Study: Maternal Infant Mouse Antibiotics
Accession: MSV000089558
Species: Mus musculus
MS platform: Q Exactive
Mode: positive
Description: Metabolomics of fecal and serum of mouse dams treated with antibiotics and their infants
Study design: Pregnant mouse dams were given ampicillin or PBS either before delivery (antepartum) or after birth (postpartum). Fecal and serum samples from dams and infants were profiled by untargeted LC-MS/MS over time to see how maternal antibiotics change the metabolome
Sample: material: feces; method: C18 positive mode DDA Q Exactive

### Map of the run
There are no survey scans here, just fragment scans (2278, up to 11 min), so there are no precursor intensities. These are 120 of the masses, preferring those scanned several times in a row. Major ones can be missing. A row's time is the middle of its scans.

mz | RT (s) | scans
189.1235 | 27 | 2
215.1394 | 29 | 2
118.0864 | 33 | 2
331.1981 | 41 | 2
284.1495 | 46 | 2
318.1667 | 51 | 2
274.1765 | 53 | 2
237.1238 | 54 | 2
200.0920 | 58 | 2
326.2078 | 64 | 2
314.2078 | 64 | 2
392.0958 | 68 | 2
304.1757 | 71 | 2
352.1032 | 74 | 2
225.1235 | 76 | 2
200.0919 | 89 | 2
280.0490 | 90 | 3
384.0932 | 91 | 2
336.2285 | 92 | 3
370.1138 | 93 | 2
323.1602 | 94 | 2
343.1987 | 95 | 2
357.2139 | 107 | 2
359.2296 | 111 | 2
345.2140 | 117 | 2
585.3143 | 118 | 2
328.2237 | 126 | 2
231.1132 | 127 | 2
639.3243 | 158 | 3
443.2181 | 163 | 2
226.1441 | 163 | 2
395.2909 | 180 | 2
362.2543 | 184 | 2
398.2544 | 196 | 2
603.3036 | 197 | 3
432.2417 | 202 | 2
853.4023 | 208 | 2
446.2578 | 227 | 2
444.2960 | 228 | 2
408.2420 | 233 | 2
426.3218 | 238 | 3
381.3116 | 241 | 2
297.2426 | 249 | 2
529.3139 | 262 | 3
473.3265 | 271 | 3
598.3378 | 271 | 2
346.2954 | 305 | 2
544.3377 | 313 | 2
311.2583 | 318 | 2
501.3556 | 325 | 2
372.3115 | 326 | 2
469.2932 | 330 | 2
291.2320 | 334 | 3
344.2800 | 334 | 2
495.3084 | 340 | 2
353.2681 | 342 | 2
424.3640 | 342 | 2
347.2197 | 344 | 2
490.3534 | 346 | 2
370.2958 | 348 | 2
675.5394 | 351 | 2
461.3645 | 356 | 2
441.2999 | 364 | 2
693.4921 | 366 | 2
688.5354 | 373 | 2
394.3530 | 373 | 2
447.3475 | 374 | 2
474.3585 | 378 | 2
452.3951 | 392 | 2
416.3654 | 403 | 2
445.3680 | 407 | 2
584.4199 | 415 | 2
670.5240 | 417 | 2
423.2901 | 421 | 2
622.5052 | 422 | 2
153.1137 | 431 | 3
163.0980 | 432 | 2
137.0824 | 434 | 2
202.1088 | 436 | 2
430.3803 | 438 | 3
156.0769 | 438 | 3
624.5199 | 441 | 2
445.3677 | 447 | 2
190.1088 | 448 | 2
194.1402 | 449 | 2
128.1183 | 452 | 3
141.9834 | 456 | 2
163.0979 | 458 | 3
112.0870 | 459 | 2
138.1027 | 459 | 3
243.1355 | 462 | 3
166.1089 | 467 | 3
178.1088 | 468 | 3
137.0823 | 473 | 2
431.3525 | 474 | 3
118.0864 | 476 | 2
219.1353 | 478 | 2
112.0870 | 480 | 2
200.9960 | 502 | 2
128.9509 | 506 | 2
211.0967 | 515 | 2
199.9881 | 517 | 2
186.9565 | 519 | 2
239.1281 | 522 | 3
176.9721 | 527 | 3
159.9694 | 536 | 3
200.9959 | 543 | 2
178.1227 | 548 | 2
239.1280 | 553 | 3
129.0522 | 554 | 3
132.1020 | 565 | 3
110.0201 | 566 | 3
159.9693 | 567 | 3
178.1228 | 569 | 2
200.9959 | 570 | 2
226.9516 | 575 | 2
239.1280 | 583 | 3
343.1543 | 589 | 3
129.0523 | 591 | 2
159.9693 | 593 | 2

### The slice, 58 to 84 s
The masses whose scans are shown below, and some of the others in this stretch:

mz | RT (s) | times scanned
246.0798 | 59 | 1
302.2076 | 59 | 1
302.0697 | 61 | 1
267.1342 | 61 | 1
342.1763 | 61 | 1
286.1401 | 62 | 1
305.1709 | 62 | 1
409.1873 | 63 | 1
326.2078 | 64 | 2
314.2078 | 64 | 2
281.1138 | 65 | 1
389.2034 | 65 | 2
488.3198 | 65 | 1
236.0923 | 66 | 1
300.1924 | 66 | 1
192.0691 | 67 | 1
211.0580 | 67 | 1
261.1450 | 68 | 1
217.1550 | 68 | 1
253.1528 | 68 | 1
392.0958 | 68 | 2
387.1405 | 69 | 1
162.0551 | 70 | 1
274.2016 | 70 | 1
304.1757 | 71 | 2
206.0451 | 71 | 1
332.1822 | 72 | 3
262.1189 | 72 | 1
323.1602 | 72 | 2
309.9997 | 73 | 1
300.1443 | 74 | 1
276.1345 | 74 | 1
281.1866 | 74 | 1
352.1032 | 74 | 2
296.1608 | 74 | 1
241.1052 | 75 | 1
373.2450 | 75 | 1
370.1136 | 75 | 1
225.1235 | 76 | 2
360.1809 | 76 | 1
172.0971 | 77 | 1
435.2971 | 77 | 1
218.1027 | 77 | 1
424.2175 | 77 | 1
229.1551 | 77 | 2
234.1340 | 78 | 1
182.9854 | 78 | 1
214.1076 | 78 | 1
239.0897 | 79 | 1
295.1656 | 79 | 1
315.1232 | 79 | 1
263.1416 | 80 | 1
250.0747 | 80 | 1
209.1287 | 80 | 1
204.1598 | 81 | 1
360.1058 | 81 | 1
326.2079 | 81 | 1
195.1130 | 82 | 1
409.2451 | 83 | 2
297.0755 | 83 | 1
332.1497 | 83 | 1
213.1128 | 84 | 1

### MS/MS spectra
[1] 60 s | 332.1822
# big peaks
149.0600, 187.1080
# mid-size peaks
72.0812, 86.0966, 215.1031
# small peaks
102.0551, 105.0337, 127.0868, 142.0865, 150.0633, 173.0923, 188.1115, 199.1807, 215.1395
Tentative composition C14H26N3O6+. This spectrum alone may not be enough to confirm it. (p = 0.62).
Peak assignments:
- m/z 72.0812 C4H10N+
- m/z 86.0966 C5H12N+
- m/z 102.0551 C4H8NO2+
- m/z 105.0337 C7H5O+
- m/z 127.0868 C6H11N2O+
- m/z 142.0865 C7H12NO2+ (loss of C7H14N2O4)
- m/z 149.0600 C9H9O2+
- m/z 173.0923 C7H13N2O3+ (loss of C7H13NO3)
- m/z 187.1080 C8H15N2O3+ (loss of C6H11NO3)
- m/z 199.1807 C11H23N2O+ (loss of C3H3NO5)
- m/z 215.1031 C9H15N2O4+ (loss of C5H11NO2)
- m/z 215.1395 C10H19N2O3+ (loss of C4H7NO3)

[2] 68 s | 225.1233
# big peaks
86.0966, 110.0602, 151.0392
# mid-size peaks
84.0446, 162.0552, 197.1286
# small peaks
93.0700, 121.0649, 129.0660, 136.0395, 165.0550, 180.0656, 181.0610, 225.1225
Tentative composition C11H17N2O3+. This ion alone may not settle the call. (p = 0.84).
Peak assignments:
- m/z 84.0446 C4H6NO+ (loss of C7H11NO2)
- m/z 86.0966 C5H12N+ (loss of C6H5NO3)
- m/z 93.0700 C7H9+ (loss of C4H8N2O3)
- m/z 110.0602 C6H8NO+ (loss of C5H9NO2)
- m/z 121.0649 C8H9O+ (loss of C3H8N2O2)
- m/z 129.0660 C5H9N2O2+ (loss of C6H8O)
- m/z 136.0395 C7H6NO2+ (loss of C4H11NO)
- m/z 151.0392 C8H7O3+ (loss of C3H10N2)
- m/z 162.0552 C9H8NO2+
- m/z 165.0550 C9H9O3+ (loss of C2H8N2)
- m/z 180.0656 C9H10NO3+ (loss of C2H7N)
- m/z 181.0610 C8H9N2O3+ (loss of C3H8)
- m/z 197.1286 C10H17N2O2+ (loss of CO)
- m/z 225.1225 C11H17N2O3+ precursor

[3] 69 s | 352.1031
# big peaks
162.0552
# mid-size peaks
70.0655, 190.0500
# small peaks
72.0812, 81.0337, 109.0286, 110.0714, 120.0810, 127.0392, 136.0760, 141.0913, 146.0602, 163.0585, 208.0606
The ion is C16H18NO8+. (p = 0.99).
Peak assignments:
- m/z 70.0655 C4H8N+
- m/z 72.0812 C4H10N+
- m/z 81.0337 C5H5O+
- m/z 109.0286 C6H5O2+
- m/z 120.0810 C8H10N+
- m/z 127.0392 C6H7O3+
- m/z 136.0760 C8H10NO+
- m/z 141.0913 C8H13O2+
- m/z 146.0602 C9H8NO+
- m/z 162.0552 C9H8NO2+ (loss of C7H10O6)
- m/z 190.0500 C10H8NO3+ (loss of C6H10O5)
- m/z 208.0606 C10H10NO4+ (loss of C6H8O4)

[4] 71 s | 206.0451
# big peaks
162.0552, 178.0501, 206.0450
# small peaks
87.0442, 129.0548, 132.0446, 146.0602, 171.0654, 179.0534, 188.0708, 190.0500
Ion C10H8NO4+, likely [M+H]+ of C10H7NO4; structure open. (p = 0.97). Class: Quinolines and derivatives.
Candidates for C10H7NO4 [M+H]+, with the chance of each:
- 0.21 xanthurenic acid, O=C(O)c1cc(O)c2cccc(O)c2n1
- 0.04 6-hydroxykynurenic acid, O=C(O)c1cc(=O)c2cc(O)ccc2[nH]1
- 0.75 something else
Peak assignments:
- m/z 162.0552 C9H8NO2+ (loss of CO2)
- m/z 178.0501 C9H8NO3+ (loss of CO)
- m/z 206.0450 C10H8NO4+ precursor

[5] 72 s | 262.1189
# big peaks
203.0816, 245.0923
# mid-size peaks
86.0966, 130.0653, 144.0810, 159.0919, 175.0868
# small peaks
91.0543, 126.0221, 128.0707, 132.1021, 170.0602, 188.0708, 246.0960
Ion C13H16N3O3+, likely [M+H]+ of C13H15N3O3; structure open. (p = 0.92).
Candidates for C13H15N3O3 [M+H]+, with the chance of each:
- 0.21 Trp-gly, NC(Cc1c[nH]c2ccccc12)C(=O)NCC(=O)O
- 0.79 something else
Peak assignments:
- m/z 86.0966 C5H12N+ (loss of C8H4N2O3)
- m/z 91.0543 C7H7+ (loss of C6H9N3O3)
- m/z 128.0707 C6H10NO2+ (loss of C7H6N2O)
- m/z 130.0653 C9H8N+ (loss of C4H8N2O3)
- m/z 144.0810 C10H10N+ (loss of C3H6N2O3)
- m/z 159.0919 C10H11N2+ (loss of C3H5NO3)
- m/z 170.0602 C11H8NO+ (loss of C2H8N2O2)
- m/z 175.0868 C10H11N2O+ (loss of C3H5NO2)
- m/z 188.0708 C11H10NO2+ (loss of C2H6N2O)
- m/z 203.0816 C11H11N2O2+ (loss of C2H5NO)
- m/z 245.0923 C13H13N2O3+ (loss of NH3)

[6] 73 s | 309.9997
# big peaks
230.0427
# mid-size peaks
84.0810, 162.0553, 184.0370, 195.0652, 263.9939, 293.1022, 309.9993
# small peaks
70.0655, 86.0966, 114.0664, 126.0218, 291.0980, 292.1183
Tentative composition C10H9NNaO7S+. This ion alone may not settle the call. (p = 0.72).
Peak assignments:
- m/z 162.0553 C9H8NO2+ (loss of CHNaO5S)
- m/z 184.0370 C9H7NNaO2+ (loss of CH2O5S)
- m/z 230.0427 C10H9NNaO4+ (loss of SO3)
- m/z 263.9939 C9H7NNaO5S+ (loss of CH2O2)
- m/z 309.9993 C10H9NNaO7S+ precursor

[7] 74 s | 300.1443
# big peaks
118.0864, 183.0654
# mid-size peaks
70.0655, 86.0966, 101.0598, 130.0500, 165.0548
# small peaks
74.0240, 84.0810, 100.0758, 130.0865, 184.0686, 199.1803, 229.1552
Tentative composition C14H22NO6+. (p = 0.80).
Peak assignments:
- m/z 70.0655 C4H8N+
- m/z 74.0240 C2H4NO2+
- m/z 84.0810 C5H10N+
- m/z 86.0966 C5H12N+
- m/z 100.0758 C5H10NO+
- m/z 101.0598 C5H9O2+ (loss of C9H13NO4)
- m/z 118.0864 C5H12NO2+ (loss of C9H10O4)
- m/z 130.0500 C5H8NO3+ (loss of C9H14O3)
- m/z 130.0865 C6H12NO2+ (loss of C8H10O4)
- m/z 165.0548 C9H9O3+ (loss of C5H13NO3)
- m/z 183.0654 C9H11O4+ (loss of C5H11NO2)

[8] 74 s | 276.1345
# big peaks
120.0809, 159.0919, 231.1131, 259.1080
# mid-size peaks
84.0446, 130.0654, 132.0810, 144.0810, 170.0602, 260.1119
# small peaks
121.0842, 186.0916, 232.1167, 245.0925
[M+H]+ of C14H17N3O3; a weak lead is tryptophylalanine, CC(NC(=O)C(N)Cc1c[nH]c2ccccc12)C(=O)O or something close to it. (p = 0.62). Class: Carboxylic acids and derivatives.
Peak assignments:
- m/z 84.0446 C4H6NO+ (loss of C10H12N2O2)
- m/z 120.0809 C8H10N+ (loss of C6H8N2O3)
- m/z 130.0654 C9H8N+ (loss of C5H10N2O3)
- m/z 132.0810 C9H10N+ (loss of C5H8N2O3)
- m/z 144.0810 C10H10N+ (loss of C4H8N2O3)
- m/z 159.0919 C10H11N2+ (loss of C4H7NO3)
- m/z 170.0602 C11H8NO+ (loss of C3H10N2O2)
- m/z 186.0916 C12H12NO+ (loss of C2H6N2O2)
- m/z 231.1131 C13H15N2O2+ (loss of CH3NO)
- m/z 245.0925 C13H13N2O3+ (loss of CH5N)
- m/z 259.1080 C14H15N2O3+ (loss of NH3)

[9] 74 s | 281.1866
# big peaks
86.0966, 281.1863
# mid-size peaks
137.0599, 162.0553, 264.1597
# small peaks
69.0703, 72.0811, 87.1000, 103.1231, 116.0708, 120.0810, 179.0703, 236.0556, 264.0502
Ion C15H25N2O3+, likely [M+H]+ of C15H24N2O3; structure open. (p = 0.93). Class: Phenols.
Candidates for C15H24N2O3 [M+H]+, with the chance of each:
- 0.21 COc1cc(CCC(=O)NCCCCCN)ccc1O (in silico)
- 0.79 something else
Peak assignments:
- m/z 69.0703 C5H9+
- m/z 72.0811 C4H10N+
- m/z 86.0966 C5H12N+ (loss of C10H13NO3)
- m/z 103.1231 C5H15N2+ (loss of C10H10O3)
- m/z 116.0708 C5H10NO2+ (loss of C10H15NO)
- m/z 120.0810 C8H10N+ (loss of C7H15NO3)
- m/z 137.0599 C8H9O2+ (loss of C7H16N2O)
- m/z 179.0703 C10H11O3+ (loss of C5H14N2)
- m/z 264.1597 C15H22NO3+ (loss of NH3)
- m/z 281.1863 C15H25N2O3+ precursor

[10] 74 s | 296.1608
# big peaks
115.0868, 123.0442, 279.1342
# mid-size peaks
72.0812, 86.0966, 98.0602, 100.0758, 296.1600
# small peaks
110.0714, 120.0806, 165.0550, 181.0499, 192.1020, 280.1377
The ion is C14H22N3O4+. (p = 0.99).
Peak assignments:
- m/z 72.0812 C4H10N+
- m/z 86.0966 C5H12N+
- m/z 98.0602 C5H8NO+ (loss of C9H14N2O3)
- m/z 100.0758 C5H10NO+ (loss of C9H12N2O3)
- m/z 110.0714 C5H8N3+ (loss of C9H14O4)
- m/z 115.0868 C5H11N2O+ (loss of C9H11NO3)
- m/z 120.0806 C8H10N+ (loss of C6H12N2O4)
- m/z 123.0442 C7H7O2+ (loss of C7H15N3O2)
- m/z 165.0550 C9H9O3+ (loss of C5H13N3O)
- m/z 181.0499 C9H9O4+ (loss of C5H13N3)
- m/z 192.1020 C11H14NO2+ (loss of C3H8N2O2)
- m/z 279.1342 C14H19N2O4+ (loss of NH3)
- m/z 296.1600 C14H22N3O4+ precursor

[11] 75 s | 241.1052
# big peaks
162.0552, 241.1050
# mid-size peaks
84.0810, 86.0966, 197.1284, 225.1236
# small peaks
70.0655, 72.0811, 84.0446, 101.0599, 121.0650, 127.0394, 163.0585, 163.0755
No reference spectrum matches. Formula: undetermined. By mass alone: 101.0599 C5H9O2+, 86.0966 C5H12N+, 84.0810 C5H10N+, 84.0446 C4H6NO+, 72.0811 C4H10N+, 70.0655 C4H8N+.

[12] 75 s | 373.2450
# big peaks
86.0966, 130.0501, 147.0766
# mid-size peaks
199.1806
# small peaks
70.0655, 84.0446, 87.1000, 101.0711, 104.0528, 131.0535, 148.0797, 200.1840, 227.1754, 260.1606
[M+H]+ of C17H32N4O5; a weak lead is Ile-Ile-Gln, CCC(C)C(N)C(=O)NC(C(=O)NC(CCC(N)=O)C(=O)O)C(C)CC or something close to it. (p = 0.52).
Candidates for C17H32N4O5 [M+H]+, with the chance of each:
- 0.12 Ile-Ile-Gln, CCC(C)C(N)C(=O)NC(C(=O)NC(CCC(N)=O)C(=O)O)C(C)CC
- 0.04 Ile-Leu-Gln, CCC(C)C(N)C(=O)NC(CC(C)C)C(=O)NC(CCC(N)=O)C(=O)O
- 0.03 Leu-Leu-Gln, CC(C)CC(N)C(=O)NC(CC(C)C)C(=O)NC(CCC(N)=O)C(=O)O
- 0.81 something else
Peak assignments:
- m/z 70.0655 C4H8N+
- m/z 84.0446 C4H6NO+
- m/z 86.0966 C5H12N+
- m/z 101.0711 C4H9N2O+
- m/z 130.0501 C5H8NO3+
- m/z 147.0766 C5H11N2O3+
- m/z 199.1806 C11H23N2O+ (loss of C6H10N2O4)
- m/z 227.1754 C12H23N2O2+ (loss of C5H10N2O3)
- m/z 260.1606 C11H22N3O4+ (loss of C6H11NO)

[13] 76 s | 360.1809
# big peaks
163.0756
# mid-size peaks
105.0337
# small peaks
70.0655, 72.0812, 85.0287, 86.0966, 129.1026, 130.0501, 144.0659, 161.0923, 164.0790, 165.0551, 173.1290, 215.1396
[M+NH4]+ of C20H22O5; a weak lead is 3-(2-benzoyloxypropoxy)propyl benzoate, CC(COCCCOC(=O)c1ccccc1)OC(=O)c1ccccc1 or something close to it. (p = 0.51). Class: Benzene and substituted derivatives.
Peak assignments:
- m/z 85.0287 C4H5O2+
- m/z 105.0337 C7H5O+
- m/z 163.0756 C10H11O2+ (loss of C10H15NO3)
- m/z 165.0551 C9H9O3+ (loss of C11H17NO2)

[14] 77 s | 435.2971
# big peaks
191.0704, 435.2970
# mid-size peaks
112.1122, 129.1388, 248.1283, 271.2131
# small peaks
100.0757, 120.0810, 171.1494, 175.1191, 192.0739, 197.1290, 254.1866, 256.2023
Formula C23H38N4O4 ([M+H]+), rings plus double bonds: 7. No structure assigned.
Peak assignments:
- m/z 100.0757 C5H10NO+
- m/z 112.1122 C7H14N+
- m/z 120.0810 C8H10N+
- m/z 129.1388 C7H17N2+
- m/z 171.1494 C9H19N2O+
- m/z 175.1191 C6H15N4O2+
- m/z 191.0704 C11H11O3+
- m/z 197.1290 C10H17N2O2+
- m/z 248.1283 C14H18NO3+ (loss of C9H21N3O)
- m/z 254.1866 C13H24N3O2+ (loss of C10H15NO2)
- m/z 256.2023 C13H26N3O2+ (loss of C10H13NO2)
- m/z 271.2131 C13H27N4O2+ (loss of C10H12O2)
- m/z 435.2970 C23H39N4O4+ precursor

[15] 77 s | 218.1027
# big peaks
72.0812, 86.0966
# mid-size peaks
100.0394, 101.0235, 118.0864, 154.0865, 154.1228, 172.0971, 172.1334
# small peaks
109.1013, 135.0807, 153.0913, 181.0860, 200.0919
[M+H]+ of C9H15NO5; best candidate, uncertain: 2-(3-carboxypropanoylamino)-3-methylbutanoic acid, CC(C)C(NC(=O)CCC(=O)O)C(=O)O. (p = 0.65). Class: Carboxylic acids and derivatives.
Candidates for C9H15NO5 [M+H]+, with the chance of each:
- 0.65 2-(3-carboxypropanoylamino)-3-methylbutanoic acid, CC(C)C(NC(=O)CCC(=O)O)C(=O)O
- 0.35 something else
Peak assignments:
- m/z 72.0812 C4H10N+ (loss of C5H6O5)
- m/z 86.0966 C5H12N+ (loss of C4H4O5)
- m/z 100.0394 C4H6NO2+ (loss of C5H10O3)
- m/z 101.0235 C4H5O3+ (loss of C5H11NO2)
- m/z 109.1013 C8H13+ (loss of CH3NO5)
- m/z 118.0864 C5H12NO2+ (loss of C4H4O3)
- m/z 154.0865 C8H12NO2+ (loss of CH2O2 + H2O)
- m/z 172.0971 C8H14NO3+ (loss of CH2O2)
- m/z 200.0919 C9H14NO4+ (loss of H2O)

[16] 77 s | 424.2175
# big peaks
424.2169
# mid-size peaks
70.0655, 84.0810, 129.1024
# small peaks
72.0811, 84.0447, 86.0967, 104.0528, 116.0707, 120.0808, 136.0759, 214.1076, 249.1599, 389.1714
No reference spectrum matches. Formula: undetermined. By mass alone: 136.0759 C8H10NO+, 129.1024 C6H13N2O+, 120.0808 C8H10N+, 116.0707 C5H10NO2+, 86.0967 C5H12N+, 84.0810 C5H10N+, 84.0447 C4H6NO+, 72.0811 C4H10N+, 70.0655 C4H8N+.

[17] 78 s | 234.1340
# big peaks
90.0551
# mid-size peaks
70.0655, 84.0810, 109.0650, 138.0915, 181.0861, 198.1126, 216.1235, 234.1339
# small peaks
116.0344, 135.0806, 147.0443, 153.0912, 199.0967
Ion C10H20NO5+, likely [M+H]+ of C10H19NO5; structure open. (p = 0.97).
Candidates for C10H19NO5 [M+H]+, with the chance of each:
- 0.22 CC(O)C(C)(C)C(O)C(=O)NCCC(=O)O
- 0.09 CC(C)(CCO)C(O)C(=O)NCCC(=O)O
- 0.69 something else
Peak assignments:
- m/z 70.0655 C4H8N+ (loss of C6H12O5)
- m/z 84.0810 C5H10N+ (loss of C5H10O5)
- m/z 90.0551 C3H8NO2+ (loss of C7H12O3)
- m/z 109.0650 C7H9O+
- m/z 116.0344 C4H6NO3+ (loss of C6H14O2)
- m/z 135.0806 C9H11O+
- m/z 138.0915 C8H12NO+
- m/z 153.0912 C9H13O2+
- m/z 181.0861 C10H13O3+ (loss of 2 H2O + NH3)
- m/z 198.1126 C10H16NO3+ (loss of 2 H2O)
- m/z 199.0967 C10H15O4+ (loss of H2O + NH3)
- m/z 216.1235 C10H18NO4+ (loss of H2O)
- m/z 234.1339 C10H20NO5+ precursor

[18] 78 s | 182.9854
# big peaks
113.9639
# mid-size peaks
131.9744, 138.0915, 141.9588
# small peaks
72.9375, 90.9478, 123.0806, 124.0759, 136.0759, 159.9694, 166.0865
Reads as inorganic or metal-containing ion. (p = 0.80)

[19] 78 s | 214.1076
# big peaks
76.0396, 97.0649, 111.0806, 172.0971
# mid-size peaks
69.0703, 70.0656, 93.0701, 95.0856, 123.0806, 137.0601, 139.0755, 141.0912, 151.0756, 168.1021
The ion is C10H16NO4+. (p = 1.00). Class: Carboxylic acids and derivatives.
Peak assignments:
- m/z 69.0703 C5H9+ (loss of C5H7NO4)
- m/z 70.0656 C4H8N+ (loss of C6H8O4)
- m/z 76.0396 C2H6NO2+ (loss of C8H10O2)
- m/z 93.0701 C7H9+ (loss of C3H7NO4)
- m/z 95.0856 C7H11+ (loss of C3H5NO4)
- m/z 97.0649 C6H9O+ (loss of C4H7NO3)
- m/z 111.0806 C7H11O+ (loss of C3H5NO3)
- m/z 123.0806 C8H11O+ (loss of C2H5NO3)
- m/z 137.0601 C8H9O2+ (loss of C2H7NO2)
- m/z 139.0755 C8H11O2+ (loss of C2H5NO2)
- m/z 141.0912 C8H13O2+ (loss of C2H3NO2)
- m/z 151.0756 C9H11O2+ (loss of CH5NO2)
- m/z 168.1021 C9H14NO2+ (loss of CH2O2)
- m/z 172.0971 C8H14NO3+ (loss of C2H2O)

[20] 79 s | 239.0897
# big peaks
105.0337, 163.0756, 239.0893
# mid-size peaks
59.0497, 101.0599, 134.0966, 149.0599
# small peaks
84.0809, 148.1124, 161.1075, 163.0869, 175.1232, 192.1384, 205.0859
The ion is C15H12NO2+. The selected precursor is its M+1 isotope peak.

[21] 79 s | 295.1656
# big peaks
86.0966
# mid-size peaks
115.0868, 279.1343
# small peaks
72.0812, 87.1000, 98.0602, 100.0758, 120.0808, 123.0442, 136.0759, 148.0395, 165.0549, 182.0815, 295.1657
[M+H]+ of C15H22N2O4; probably H-Leu-Tyr-OH, CC(C)CC(N)C(=O)NC(Cc1ccc(O)cc1)C(=O)O or a near isomer. (p = 0.71). Class: Carboxylic acids and derivatives.
Candidates for C15H22N2O4 [M+H]+, with the chance of each:
- 0.17 H-Leu-Tyr-OH, CC(C)CC(N)C(=O)NC(Cc1ccc(O)cc1)C(=O)O
- 0.08 Ile-Tyr, CCC(C)C(N)C(=O)NC(Cc1ccc(O)cc1)C(=O)O
- 0.75 something else
Peak assignments:
- m/z 72.0812 C4H10N+
- m/z 86.0966 C5H12N+
- m/z 98.0602 C5H8NO+ (loss of C10H15NO3)
- m/z 100.0758 C5H10NO+ (loss of C10H13NO3)
- m/z 115.0868 C5H11N2O+ (loss of C10H12O3)
- m/z 120.0808 C8H10N+ (loss of C7H13NO4)
- m/z 123.0442 C7H7O2+ (loss of C8H16N2O2)
- m/z 136.0759 C8H10NO+ (loss of C7H13NO3)
- m/z 148.0395 C8H6NO2+ (loss of C7H17NO2)
- m/z 165.0549 C9H9O3+ (loss of C6H14N2O)
- m/z 182.0815 C9H12NO3+ (loss of C6H11NO)
- m/z 279.1343 C14H19N2O4+ (loss of CH4)
- m/z 295.1657 C15H23N2O4+ precursor

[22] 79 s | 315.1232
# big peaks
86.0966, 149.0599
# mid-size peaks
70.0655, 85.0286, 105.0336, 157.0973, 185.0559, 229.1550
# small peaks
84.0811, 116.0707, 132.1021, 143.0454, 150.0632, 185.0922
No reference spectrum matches. Formula: undetermined. By mass alone: 157.0973 C7H13N2O2+, 143.0454 C5H7N2O3+, 132.1021 C6H14NO2+, 116.0707 C5H10NO2+, 86.0966 C5H12N+, 85.0286 C4H5O2+, 70.0655 C4H8N+.

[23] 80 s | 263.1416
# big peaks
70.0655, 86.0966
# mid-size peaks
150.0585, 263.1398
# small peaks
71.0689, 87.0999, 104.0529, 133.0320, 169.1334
The ion is C11H23N2O3S+. (p = 0.95). Class: Carboxylic acids and derivatives.
Peak assignments:
- m/z 70.0655 C4H8N+ (loss of C7H15NO3S)
- m/z 86.0966 C5H12N+ (loss of C6H11NO3S)
- m/z 133.0320 C5H9O2S+ (loss of C6H14N2O)
- m/z 150.0585 C5H12NO2S+ (loss of C6H11NO)
- m/z 263.1398 C11H23N2O3S+ precursor

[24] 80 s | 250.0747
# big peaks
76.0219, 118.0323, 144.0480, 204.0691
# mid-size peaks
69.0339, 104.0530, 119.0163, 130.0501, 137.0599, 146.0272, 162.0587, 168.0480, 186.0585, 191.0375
Ion C9H16NO5S+, likely [M+H]+ of C9H15NO5S; structure open. (p = 0.95). Class: Carboxylic acids and derivatives.
Candidates for C9H15NO5S [M+H]+, with the chance of each:
- 0.35 CC(=O)NC(CSCC(C)C(=O)O)C(=O)O
- 0.26 3-[(2R)-2-acetamido-2-carboxyethyl]sulfanylbutanoic acid, CC(=O)NC(CSC(C)CC(=O)O)C(=O)O
- 0.39 something else
Peak assignments:
- m/z 69.0339 C4H5O+ (loss of C5H11NO4S)
- m/z 76.0219 C2H6NS+ (loss of C7H10O5)
- m/z 104.0530 C4H10NS+ (loss of C5H6O5)
- m/z 118.0323 C4H8NOS+ (loss of C5H8O4)
- m/z 119.0163 C4H7O2S+ (loss of C5H9NO3)
- m/z 130.0501 C5H8NO3+ (loss of C4H8O2S)
- m/z 137.0599 C8H9O2+
- m/z 144.0480 C6H10NOS+ (loss of C3H6O4)
- m/z 146.0272 C5H8NO2S+ (loss of C4H8O3)
- m/z 162.0587 C6H12NO2S+ (loss of C3H4O3)
- m/z 168.0480 C8H10NOS+
- m/z 186.0585 C8H12NO2S+ (loss of CH2O2 + H2O)
- m/z 191.0375 C7H11O4S+ (loss of C2H5NO)
- m/z 204.0691 C8H14NO3S+ (loss of CH2O2)

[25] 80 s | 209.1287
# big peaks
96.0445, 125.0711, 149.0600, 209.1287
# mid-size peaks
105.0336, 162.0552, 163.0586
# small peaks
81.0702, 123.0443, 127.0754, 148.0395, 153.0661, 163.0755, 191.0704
The ion is C11H17N2O2+. (p = 0.93).
Peak assignments:
- m/z 81.0702 C6H9+ (loss of C5H8N2O2)
- m/z 96.0445 C5H6NO+ (loss of C6H11NO)
- m/z 105.0336 C7H5O+ (loss of C4H12N2O)
- m/z 123.0443 C7H7O2+ (loss of C4H10N2)
- m/z 125.0711 C6H9N2O+ (loss of C5H8O)
- m/z 149.0600 C9H9O2+ (loss of C2H8N2)
- m/z 153.0661 C7H9N2O2+ (loss of C4H8)
- m/z 163.0755 C10H11O2+ (loss of CH6N2)
- m/z 209.1287 C11H17N2O2+ precursor

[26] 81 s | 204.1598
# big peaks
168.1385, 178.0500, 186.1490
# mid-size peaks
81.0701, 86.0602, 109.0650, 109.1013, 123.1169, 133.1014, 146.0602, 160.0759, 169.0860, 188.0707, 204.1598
Tentative composition C10H22NO3+. (p = 0.84).
Peak assignments:
- m/z 81.0701 C6H9+
- m/z 109.0650 C7H9O+
- m/z 109.1013 C8H13+
- m/z 123.1169 C9H15+
- m/z 133.1014 C10H13+
- m/z 168.1385 C10H18NO+ (loss of 2 H2O)
- m/z 186.1490 C10H20NO2+ (loss of H2O)
- m/z 204.1598 C10H22NO3+ precursor

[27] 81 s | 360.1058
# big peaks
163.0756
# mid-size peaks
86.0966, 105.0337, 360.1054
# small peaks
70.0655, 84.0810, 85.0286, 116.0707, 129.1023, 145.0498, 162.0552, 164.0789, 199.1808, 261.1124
Ion C16H19NNaO7+, likely [M+Na]+ of C16H19NO7; structure open. This ion alone may not settle the call. (p = 0.89).
Peak assignments:
- m/z 70.0655 C4H8N+
- m/z 84.0810 C5H10N+
- m/z 85.0286 C4H5O2+
- m/z 86.0966 C5H12N+
- m/z 105.0337 C7H5O+
- m/z 116.0707 C5H10NO2+
- m/z 162.0552 C9H8NO2+ (loss of C7H11NaO5)
- m/z 163.0756 C10H11O2+ (loss of C6H8NNaO5)
- m/z 360.1054 C16H19NNaO7+ precursor

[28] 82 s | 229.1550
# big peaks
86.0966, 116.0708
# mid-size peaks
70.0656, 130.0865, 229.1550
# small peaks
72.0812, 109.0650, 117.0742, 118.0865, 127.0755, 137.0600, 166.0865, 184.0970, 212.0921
The ion is C11H21N2O3+. (p = 1.00). Class: Carboxylic acids and derivatives.
Peak assignments:
- m/z 70.0656 C4H8N+ (loss of C7H13NO3)
- m/z 72.0812 C4H10N+ (loss of C7H11NO3)
- m/z 86.0966 C5H12N+ (loss of C6H9NO3)
- m/z 109.0650 C7H9O+ (loss of C4H12N2O2)
- m/z 116.0708 C5H10NO2+ (loss of C6H11NO)
- m/z 127.0755 C7H11O2+ (loss of C4H10N2O)
- m/z 130.0865 C6H12NO2+ (loss of C5H9NO)
- m/z 137.0600 C8H9O2+
- m/z 166.0865 C9H12NO2+
- m/z 184.0970 C9H14NO3+ (loss of C2H7N)
- m/z 229.1550 C11H21N2O3+ precursor

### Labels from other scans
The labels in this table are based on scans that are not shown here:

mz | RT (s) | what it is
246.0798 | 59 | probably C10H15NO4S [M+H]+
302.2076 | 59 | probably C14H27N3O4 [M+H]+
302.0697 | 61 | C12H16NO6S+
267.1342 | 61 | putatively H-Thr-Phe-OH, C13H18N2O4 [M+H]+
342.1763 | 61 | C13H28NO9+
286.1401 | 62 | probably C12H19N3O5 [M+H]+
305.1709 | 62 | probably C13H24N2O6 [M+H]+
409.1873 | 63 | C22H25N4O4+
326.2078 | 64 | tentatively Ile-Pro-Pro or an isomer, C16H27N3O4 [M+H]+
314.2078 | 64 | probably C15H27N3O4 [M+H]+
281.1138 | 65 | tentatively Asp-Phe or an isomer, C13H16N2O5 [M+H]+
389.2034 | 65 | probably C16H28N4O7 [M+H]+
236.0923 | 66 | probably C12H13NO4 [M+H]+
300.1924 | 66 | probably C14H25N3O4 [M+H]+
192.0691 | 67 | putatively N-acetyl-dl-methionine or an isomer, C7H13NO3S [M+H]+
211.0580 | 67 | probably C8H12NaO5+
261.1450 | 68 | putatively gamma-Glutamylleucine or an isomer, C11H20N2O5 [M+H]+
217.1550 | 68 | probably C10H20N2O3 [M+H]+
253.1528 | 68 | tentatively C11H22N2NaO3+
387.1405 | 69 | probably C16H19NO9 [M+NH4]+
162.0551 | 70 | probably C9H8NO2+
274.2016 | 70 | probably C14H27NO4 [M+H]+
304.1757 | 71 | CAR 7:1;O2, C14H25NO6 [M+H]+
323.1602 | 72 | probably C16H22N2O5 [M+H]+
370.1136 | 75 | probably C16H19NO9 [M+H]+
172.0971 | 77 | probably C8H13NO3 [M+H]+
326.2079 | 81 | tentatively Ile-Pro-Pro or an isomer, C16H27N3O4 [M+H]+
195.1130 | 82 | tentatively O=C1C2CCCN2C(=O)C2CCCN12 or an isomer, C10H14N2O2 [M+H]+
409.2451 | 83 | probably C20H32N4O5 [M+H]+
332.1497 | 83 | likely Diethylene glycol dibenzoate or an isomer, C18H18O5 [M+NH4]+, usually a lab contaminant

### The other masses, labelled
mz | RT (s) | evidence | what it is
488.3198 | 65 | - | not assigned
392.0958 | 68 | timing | probably [M+Na]+ of the molecule that gives 387.1405 (C16H19NO9)
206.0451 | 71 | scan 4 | probably C10H7NO4 [M+H]+
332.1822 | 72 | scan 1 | tentatively C14H26N3O6+
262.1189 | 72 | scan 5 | probably C13H15N3O3 [M+H]+
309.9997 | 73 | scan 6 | tentatively C10H9NNaO7S+
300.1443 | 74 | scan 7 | tentatively C14H22NO6+
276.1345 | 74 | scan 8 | tentatively tryptophylalanine or an isomer, C14H17N3O3 [M+H]+
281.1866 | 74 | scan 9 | probably C15H24N2O3 [M+H]+
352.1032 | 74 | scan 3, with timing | probably [M+H-H2O]+ of the molecule that gives 370.1136 (C16H19NO9)
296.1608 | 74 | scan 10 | C14H22N3O4+
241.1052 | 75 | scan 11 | not assigned
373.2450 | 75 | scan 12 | tentatively Ile-Ile-Gln or an isomer, C17H32N4O5 [M+H]+
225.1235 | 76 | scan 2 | tentatively C11H17N2O3+
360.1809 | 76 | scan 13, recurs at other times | tentatively 3-(2-benzoyloxypropoxy)propyl benzoate or an isomer, C20H22O5 [M+NH4]+, usually a lab contaminant (perhaps background, or a peak's tail)
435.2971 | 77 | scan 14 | probably C23H38N4O4 [M+H]+
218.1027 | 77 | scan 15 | tentatively 2-(3-carboxypropanoylamino)-3-methylbutanoic acid, C9H15NO5 [M+H]+
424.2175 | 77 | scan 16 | not assigned
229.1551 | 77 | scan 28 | C11H21N2O3+
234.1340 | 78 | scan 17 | probably C10H19NO5 [M+H]+
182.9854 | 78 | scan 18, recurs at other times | probably an inorganic or metal-containing ion (perhaps background, or a peak's tail)
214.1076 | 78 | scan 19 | C10H16NO4+
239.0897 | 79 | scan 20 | perhaps an isotope peak of C15H12NO2+
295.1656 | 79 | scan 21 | likely H-Leu-Tyr-OH or an isomer, C15H22N2O4 [M+H]+
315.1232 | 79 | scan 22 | not assigned
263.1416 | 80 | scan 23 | C11H23N2O3S+
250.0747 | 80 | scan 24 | probably C9H15NO5S [M+H]+
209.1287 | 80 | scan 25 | C11H17N2O2+
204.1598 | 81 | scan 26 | tentatively C10H22NO3+
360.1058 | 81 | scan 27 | probably C16H19NO7 [M+Na]+
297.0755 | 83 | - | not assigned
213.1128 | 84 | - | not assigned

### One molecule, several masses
- At 69 s, 2 masses probably come from one molecule, C16H19NO9: 387.1405 [M+NH4]+ and 392.0958 [M+Na]+.
- At 75 s, 2 masses probably come from one molecule, C16H19NO9: 370.1136 [M+H]+ and 352.1032 [M+H-H2O]+.